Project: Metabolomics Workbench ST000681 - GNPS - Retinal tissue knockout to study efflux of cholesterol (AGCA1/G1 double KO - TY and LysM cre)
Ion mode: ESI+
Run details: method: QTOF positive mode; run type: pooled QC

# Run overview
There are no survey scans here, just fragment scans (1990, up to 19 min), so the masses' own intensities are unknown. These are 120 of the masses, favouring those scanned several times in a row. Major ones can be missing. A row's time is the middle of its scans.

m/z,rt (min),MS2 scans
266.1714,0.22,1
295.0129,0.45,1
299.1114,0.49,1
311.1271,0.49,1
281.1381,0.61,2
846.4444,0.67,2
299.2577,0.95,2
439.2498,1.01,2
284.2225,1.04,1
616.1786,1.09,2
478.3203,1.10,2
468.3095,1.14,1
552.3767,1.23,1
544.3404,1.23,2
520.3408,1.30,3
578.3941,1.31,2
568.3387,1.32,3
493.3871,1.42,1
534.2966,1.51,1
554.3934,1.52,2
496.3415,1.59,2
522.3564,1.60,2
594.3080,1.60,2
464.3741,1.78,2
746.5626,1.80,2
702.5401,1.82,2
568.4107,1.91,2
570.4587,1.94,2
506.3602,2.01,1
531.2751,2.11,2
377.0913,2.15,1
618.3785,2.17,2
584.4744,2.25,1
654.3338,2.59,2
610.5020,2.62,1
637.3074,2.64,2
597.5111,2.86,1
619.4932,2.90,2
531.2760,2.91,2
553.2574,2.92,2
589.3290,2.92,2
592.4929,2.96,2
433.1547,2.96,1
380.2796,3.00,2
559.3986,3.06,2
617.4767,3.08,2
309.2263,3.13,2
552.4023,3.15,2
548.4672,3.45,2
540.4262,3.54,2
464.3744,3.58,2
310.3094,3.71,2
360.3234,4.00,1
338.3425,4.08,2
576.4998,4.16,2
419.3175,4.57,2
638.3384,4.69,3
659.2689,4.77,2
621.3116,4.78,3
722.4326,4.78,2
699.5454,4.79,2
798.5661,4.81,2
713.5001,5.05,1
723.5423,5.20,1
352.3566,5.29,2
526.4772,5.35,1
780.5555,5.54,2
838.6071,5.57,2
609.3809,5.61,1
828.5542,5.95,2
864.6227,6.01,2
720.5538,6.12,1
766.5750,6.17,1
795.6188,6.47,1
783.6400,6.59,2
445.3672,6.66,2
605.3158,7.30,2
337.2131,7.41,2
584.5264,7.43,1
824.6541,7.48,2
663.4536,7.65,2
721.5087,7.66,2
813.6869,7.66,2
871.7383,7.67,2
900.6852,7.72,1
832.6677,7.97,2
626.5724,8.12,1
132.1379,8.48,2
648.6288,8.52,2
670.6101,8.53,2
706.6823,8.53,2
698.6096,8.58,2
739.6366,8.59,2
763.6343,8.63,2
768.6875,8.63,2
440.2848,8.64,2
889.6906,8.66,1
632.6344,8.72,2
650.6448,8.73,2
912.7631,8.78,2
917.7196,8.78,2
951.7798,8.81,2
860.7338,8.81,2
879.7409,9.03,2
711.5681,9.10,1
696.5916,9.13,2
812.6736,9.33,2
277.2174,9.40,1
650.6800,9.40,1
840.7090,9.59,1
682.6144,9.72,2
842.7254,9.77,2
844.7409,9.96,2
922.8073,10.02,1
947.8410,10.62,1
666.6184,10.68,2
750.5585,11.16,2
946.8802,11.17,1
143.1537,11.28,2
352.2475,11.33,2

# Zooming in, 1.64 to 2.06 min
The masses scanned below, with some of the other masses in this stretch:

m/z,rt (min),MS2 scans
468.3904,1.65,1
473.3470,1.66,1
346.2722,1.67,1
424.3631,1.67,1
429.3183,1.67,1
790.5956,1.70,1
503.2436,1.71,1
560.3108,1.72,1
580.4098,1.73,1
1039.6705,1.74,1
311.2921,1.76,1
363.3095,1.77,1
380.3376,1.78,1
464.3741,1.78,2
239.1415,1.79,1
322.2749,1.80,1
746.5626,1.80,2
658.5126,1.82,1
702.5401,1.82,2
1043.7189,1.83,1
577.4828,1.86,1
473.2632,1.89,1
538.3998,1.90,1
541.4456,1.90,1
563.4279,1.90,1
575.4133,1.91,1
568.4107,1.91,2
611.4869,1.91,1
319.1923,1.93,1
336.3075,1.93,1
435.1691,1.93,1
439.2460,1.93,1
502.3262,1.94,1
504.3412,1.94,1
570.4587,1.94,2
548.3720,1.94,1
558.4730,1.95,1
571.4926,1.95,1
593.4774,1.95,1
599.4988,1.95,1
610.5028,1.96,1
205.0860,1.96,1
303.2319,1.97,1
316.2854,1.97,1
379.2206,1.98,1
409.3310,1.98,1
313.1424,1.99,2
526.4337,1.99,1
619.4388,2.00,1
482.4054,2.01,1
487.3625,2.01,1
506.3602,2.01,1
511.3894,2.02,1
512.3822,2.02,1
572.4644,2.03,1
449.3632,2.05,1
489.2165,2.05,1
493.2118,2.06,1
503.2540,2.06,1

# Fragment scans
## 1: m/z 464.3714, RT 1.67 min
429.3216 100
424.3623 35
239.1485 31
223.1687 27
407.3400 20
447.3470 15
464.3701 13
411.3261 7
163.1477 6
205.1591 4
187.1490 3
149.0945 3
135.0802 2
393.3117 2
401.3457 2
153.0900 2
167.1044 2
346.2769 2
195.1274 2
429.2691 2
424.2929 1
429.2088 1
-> Tentative composition C28H50NO4+. A better scan would help confirm this.

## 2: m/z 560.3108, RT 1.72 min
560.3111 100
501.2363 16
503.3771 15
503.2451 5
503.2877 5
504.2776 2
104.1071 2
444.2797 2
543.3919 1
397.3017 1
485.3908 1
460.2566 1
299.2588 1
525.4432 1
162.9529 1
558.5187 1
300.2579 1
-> A weak lead: LPC 18:1, C26H52NO7P, [M+K]+. This ion alone may not settle the call. Estimated probability 0.66.
Peaks: 104.1071 = C5H14NO+; 460.2566 = C21H44KNO5P+; 501.2363 = C23H43KO7P+ (C3H9N lost); 503.2877 = C24H49KO6P+ (C2H3NO lost); 560.3111 = C26H52KNO7P+ precursor

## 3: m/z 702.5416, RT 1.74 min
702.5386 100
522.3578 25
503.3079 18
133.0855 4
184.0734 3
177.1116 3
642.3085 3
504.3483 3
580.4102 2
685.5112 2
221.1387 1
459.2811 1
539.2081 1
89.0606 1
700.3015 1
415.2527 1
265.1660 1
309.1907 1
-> Tentative composition C35H76NO12+.

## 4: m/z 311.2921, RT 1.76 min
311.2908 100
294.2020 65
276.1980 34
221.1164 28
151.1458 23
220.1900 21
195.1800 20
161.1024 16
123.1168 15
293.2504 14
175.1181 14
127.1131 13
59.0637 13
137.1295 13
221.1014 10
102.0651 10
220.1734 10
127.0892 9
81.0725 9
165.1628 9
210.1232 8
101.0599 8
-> By mass alone: 165.1628 C12H21+, 102.0651 C3H8N3O+, 101.0599 C5H9O2+.

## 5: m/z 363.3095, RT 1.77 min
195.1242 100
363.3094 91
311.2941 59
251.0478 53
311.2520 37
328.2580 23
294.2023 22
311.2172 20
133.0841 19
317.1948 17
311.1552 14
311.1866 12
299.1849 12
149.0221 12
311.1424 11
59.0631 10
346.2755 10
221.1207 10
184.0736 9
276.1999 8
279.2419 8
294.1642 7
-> Tentative composition C20H43O5+. A better scan would help confirm this.

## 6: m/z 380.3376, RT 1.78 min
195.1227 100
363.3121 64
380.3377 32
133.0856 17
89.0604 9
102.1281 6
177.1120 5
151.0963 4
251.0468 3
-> Likely 3,6,9,12-Tetraoxatetracosan-1-ol, CCCCCCCCCCCCOCCOCCOCCOCCO or a close isomer (C20H42O5, [M+NH4]+). Estimated probability 0.79.
Peaks: 195.1227 = C8H19O5+; 363.3121 = C20H43O5+ (NH3 lost); 380.3377 = C20H46NO5+ precursor

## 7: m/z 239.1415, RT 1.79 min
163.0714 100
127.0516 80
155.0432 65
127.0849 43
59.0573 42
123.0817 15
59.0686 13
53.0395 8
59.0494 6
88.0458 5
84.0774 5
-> By mass alone: 59.0494 C3H7O+, 53.0395 C4H5+.

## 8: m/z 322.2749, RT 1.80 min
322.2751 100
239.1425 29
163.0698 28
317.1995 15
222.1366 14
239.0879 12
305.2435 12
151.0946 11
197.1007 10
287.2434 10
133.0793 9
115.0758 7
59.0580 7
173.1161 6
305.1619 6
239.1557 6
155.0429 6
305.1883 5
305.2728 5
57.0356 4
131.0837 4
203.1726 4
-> Tentative composition C20H36NO2+.

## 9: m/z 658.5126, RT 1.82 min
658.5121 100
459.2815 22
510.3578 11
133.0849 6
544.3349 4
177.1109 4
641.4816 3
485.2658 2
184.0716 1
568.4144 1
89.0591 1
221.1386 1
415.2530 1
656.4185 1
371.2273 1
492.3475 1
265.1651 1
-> Tentative composition C33H72NO11+. A better scan would help confirm this. Estimated probability 0.70.
Peaks: 89.0591 = C4H9O2+; 133.0849 = C6H13O3+; 177.1109 = C8H17O4+; 221.1386 = C10H21O5+; 415.2530 = C18H39O10+; 459.2815 = C20H43O11+; 641.4816 = C33H69O11+ (NH3 lost); 658.5121 = C33H72NO11+ precursor
Candidates for C33H68O11 [M+NH4]+, with the chance of each: CCCCCCCCCCCC(C)OCCOCCOCCOCCOCCOCCOCCOCCOCCOCCO, p=18%; C13-Alcohol-10-ethoxylate, CCCCCCCCCCCCCOCCOCCOCCOCCOCCOCCOCCOCCOCCOCCO, p=7%; not listed, p=75%

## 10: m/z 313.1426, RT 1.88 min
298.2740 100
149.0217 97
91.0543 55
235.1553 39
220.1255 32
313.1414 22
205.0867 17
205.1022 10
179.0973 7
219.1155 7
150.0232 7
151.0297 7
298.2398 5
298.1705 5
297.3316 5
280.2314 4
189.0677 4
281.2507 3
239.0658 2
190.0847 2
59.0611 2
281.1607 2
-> Tentative composition C19H21O4+. Much of the strong signal is not assigned to this ion.

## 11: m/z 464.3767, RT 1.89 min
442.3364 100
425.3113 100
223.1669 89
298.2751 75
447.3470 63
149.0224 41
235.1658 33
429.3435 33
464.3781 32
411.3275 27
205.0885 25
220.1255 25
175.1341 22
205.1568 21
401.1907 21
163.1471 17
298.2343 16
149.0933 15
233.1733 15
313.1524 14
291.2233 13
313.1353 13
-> Mass differences fit NH3 to 447.3470. By mass alone: 163.1471 C12H19+.

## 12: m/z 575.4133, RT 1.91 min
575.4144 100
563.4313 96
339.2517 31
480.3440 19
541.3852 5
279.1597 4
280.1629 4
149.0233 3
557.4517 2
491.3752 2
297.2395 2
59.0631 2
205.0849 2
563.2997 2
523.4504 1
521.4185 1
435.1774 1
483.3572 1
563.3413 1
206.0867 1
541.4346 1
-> Ion formula C29H60NaO9+; adduct and structure open. This ion alone may not settle the call.

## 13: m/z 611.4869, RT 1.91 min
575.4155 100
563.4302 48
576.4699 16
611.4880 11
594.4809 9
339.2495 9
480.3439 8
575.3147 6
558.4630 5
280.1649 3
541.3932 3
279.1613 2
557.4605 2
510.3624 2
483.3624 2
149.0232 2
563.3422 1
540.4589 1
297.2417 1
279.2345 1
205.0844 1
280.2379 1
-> Tentative composition C31H67N2O9+. This ion alone may not settle the call. Much of the strong signal is not assigned to this ion.

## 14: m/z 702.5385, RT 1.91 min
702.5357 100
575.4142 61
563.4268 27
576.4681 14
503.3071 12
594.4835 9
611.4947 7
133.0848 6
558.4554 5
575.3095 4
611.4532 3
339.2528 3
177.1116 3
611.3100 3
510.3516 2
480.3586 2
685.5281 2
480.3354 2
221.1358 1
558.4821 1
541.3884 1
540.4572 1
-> Tentative composition C35H76NO12+. The call may need more than this one scan.

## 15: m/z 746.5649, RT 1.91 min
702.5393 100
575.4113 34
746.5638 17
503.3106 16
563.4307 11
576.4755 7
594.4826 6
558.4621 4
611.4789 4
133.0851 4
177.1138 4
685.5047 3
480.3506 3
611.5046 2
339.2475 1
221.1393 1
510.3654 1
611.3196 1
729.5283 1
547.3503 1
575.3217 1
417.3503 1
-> Tentative composition C37H80NO13+. The call may need more than this one scan.

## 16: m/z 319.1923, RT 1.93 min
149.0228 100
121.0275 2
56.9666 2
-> Tentative composition C19H27O4+. Estimated probability 0.50. Class: Benzene and substituted derivatives.
Peaks: 149.0228 = C8H5O3+

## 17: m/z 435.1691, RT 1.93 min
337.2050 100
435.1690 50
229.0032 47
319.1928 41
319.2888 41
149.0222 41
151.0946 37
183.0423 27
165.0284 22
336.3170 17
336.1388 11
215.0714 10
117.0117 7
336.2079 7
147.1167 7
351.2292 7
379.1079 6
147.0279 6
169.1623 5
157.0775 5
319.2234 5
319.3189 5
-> Tentative composition C19H33O7P2+. A better scan would help confirm this.

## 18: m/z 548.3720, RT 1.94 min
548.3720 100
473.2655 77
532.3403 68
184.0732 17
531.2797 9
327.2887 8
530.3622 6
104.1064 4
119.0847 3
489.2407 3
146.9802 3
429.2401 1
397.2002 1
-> Tentative composition C28H55NO7P+. Estimated probability 0.71.
Peaks: 104.1064 = C5H14NO+; 184.0732 = C5H15NO4P+; 327.2887 = C20H39O3+; 530.3622 = C28H53NO6P+ (H2O lost); 532.3403 = C27H51NO7P+ (CH4 lost); 548.3720 = C28H55NO7P+ precursor

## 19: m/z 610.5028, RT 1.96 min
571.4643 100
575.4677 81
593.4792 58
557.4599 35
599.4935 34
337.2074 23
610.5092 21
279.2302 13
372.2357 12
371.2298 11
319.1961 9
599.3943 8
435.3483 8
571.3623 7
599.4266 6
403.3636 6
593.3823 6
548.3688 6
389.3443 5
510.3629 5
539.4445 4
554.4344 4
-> Tentative composition C36H68NO6+.

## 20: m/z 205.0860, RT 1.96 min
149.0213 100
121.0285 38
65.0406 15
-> Ion formula C12H13O3+; adduct and structure open. Much of the strong signal is not assigned to this ion.

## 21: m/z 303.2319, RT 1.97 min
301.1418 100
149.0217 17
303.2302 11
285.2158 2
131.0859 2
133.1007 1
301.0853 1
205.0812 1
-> Tentative composition C20H31O2+. Much of the strong signal is not assigned to this ion.

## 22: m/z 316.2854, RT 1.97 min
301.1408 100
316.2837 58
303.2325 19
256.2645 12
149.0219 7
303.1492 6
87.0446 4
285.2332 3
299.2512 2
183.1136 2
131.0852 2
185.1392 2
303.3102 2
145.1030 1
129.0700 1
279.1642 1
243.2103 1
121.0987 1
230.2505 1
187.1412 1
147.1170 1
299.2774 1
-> Tentative composition C18H38NO3+. Much of the strong signal is not assigned to this ion.

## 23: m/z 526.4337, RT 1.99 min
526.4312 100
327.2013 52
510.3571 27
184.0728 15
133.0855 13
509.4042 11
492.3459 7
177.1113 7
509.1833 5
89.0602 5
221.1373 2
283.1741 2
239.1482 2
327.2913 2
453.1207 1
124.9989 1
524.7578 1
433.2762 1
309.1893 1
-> Ion C27H60NO8+, likely [M+NH4]+ of C27H56O8; structure open. Estimated probability 0.88.
Peaks: 327.2013 = C14H31O8+; 509.4042 = C27H57O8+ (NH3 lost); 526.4312 = C27H60NO8+ precursor

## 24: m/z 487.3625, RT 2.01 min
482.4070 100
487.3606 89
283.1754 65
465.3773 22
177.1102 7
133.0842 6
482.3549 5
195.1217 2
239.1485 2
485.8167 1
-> Tentative composition C25H52NaO7+.

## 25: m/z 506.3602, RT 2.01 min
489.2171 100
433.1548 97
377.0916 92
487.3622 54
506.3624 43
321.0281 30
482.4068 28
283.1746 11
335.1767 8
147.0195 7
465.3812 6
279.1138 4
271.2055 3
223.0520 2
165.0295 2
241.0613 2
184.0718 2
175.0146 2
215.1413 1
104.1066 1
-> Tentative composition C26H53NO6P+. Much of the strong signal is not assigned to this ion.

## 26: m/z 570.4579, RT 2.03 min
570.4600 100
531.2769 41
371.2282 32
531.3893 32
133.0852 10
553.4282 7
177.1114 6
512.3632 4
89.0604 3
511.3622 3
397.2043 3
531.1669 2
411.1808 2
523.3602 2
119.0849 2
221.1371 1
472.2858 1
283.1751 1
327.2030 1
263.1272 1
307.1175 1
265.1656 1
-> Ion C29H64NO9+, likely [M+NH4]+ of C29H60O9; structure open.

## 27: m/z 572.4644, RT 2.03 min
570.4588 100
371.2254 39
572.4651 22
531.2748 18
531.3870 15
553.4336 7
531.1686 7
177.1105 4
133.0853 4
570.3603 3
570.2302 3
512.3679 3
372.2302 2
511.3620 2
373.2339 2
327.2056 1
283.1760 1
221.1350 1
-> Ion C29H64NO9+, likely [M+NH4]+ of C29H60O9; structure open. What was isolated is the M+2 isotope of that ion. Estimated probability 0.73.

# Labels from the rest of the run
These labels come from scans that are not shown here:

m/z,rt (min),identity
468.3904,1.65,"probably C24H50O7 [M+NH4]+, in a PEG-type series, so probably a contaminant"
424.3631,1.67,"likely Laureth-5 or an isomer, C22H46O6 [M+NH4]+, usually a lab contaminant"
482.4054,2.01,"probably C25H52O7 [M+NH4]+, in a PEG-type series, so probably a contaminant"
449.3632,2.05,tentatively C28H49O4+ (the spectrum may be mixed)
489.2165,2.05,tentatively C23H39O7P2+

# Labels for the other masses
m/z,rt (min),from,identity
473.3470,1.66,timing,"probably [M+Na]+ of the molecule that gives 468.3904 (C24H50O7), in a PEG-type series, so probably a contaminant"
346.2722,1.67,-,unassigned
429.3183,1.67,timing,"probably [M+Na]+ of the molecule that gives 424.3631 (likely Laureth-5 or an isomer), usually a lab contaminant"
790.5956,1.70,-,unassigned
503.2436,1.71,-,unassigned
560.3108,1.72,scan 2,"tentatively LPC 18:1, C26H52NO7P [M+K]+"
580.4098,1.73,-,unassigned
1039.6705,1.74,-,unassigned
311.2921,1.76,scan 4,unassigned
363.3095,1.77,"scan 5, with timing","probably [M+H]+ of the molecule that gives 380.3376 (likely 3,6,9,12-Tetraoxatetracosan-1-ol or an isomer), usually a lab contaminant"
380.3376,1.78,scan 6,"likely 3,6,9,12-Tetraoxatetracosan-1-ol or an isomer, C20H42O5 [M+NH4]+, usually a lab contaminant"
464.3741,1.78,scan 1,tentatively C28H50NO4+
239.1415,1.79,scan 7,unassigned
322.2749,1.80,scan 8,tentatively C20H36NO2+
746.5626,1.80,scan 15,tentatively C37H80NO13+
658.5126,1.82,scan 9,tentatively C33H72NO11+
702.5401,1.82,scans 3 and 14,tentatively C35H76NO12+
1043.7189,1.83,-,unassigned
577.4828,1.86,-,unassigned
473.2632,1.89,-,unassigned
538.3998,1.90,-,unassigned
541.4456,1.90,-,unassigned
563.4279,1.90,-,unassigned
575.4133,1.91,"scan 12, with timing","probably [M+Na]+ of the molecule that gives 570.4587 (C29H60O9), in a PEG-type series, so probably a contaminant"
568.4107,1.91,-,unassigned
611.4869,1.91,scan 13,tentatively C31H67N2O9+ (the spectrum may be mixed)
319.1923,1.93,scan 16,tentatively C19H27O4+
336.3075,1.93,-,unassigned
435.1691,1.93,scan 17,tentatively C19H33O7P2+
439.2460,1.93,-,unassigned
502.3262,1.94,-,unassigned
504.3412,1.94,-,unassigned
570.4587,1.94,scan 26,"probably C29H60O9 [M+NH4]+, in a PEG-type series, so probably a contaminant"
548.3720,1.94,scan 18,tentatively C28H55NO7P+
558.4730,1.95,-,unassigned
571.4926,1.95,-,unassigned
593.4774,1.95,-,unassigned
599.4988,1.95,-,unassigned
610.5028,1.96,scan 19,tentatively C36H68NO6+
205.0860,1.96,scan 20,probably C12H13O3+ (the spectrum may be mixed)
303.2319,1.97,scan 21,tentatively C20H31O2+ (the spectrum may be mixed)
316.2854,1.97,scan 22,tentatively C18H38NO3+ (the spectrum may be mixed)
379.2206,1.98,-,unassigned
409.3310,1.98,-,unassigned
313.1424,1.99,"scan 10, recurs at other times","tentatively C19H21O4+ (the spectrum may be mixed) (perhaps background, or a peak's tail)"
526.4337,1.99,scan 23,"probably C27H56O8 [M+NH4]+, in a PEG-type series, so probably a contaminant"
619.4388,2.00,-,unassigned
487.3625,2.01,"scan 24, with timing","probably [M+Na]+ of the molecule that gives 482.4054 (C25H52O7), in a PEG-type series, so probably a contaminant"
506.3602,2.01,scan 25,tentatively C26H53NO6P+ (the spectrum may be mixed)
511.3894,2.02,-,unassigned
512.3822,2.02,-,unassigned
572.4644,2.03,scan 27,perhaps an isotope peak of C29H64NO9+
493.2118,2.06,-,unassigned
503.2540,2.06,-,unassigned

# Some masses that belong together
- At 1.65 min, 2 masses probably come from one molecule, C24H50O7, in a PEG-type series, so probably a contaminant: 468.3904 [M+NH4]+ and 473.3470 [M+Na]+.
- At 1.67 min, 2 masses probably come from one molecule, likely Laureth-5 or an isomer (C22H46O6), usually a lab contaminant: 424.3631 [M+NH4]+ and 429.3183 [M+Na]+.
- At 1.78 min, 2 masses probably come from one molecule, likely 3,6,9,12-Tetraoxatetracosan-1-ol or an isomer (C20H42O5), usually a lab contaminant: 380.3376 [M+NH4]+ and 363.3095 [M+H]+.
- At 1.94 min, 2 masses probably come from one molecule, C29H60O9, in a PEG-type series, so probably a contaminant: 570.4587 [M+NH4]+ and 575.4133 [M+Na]+.
- At 2.01 min, 2 masses probably come from one molecule, C25H52O7, in a PEG-type series, so probably a contaminant: 482.4054 [M+NH4]+ and 487.3625 [M+Na]+.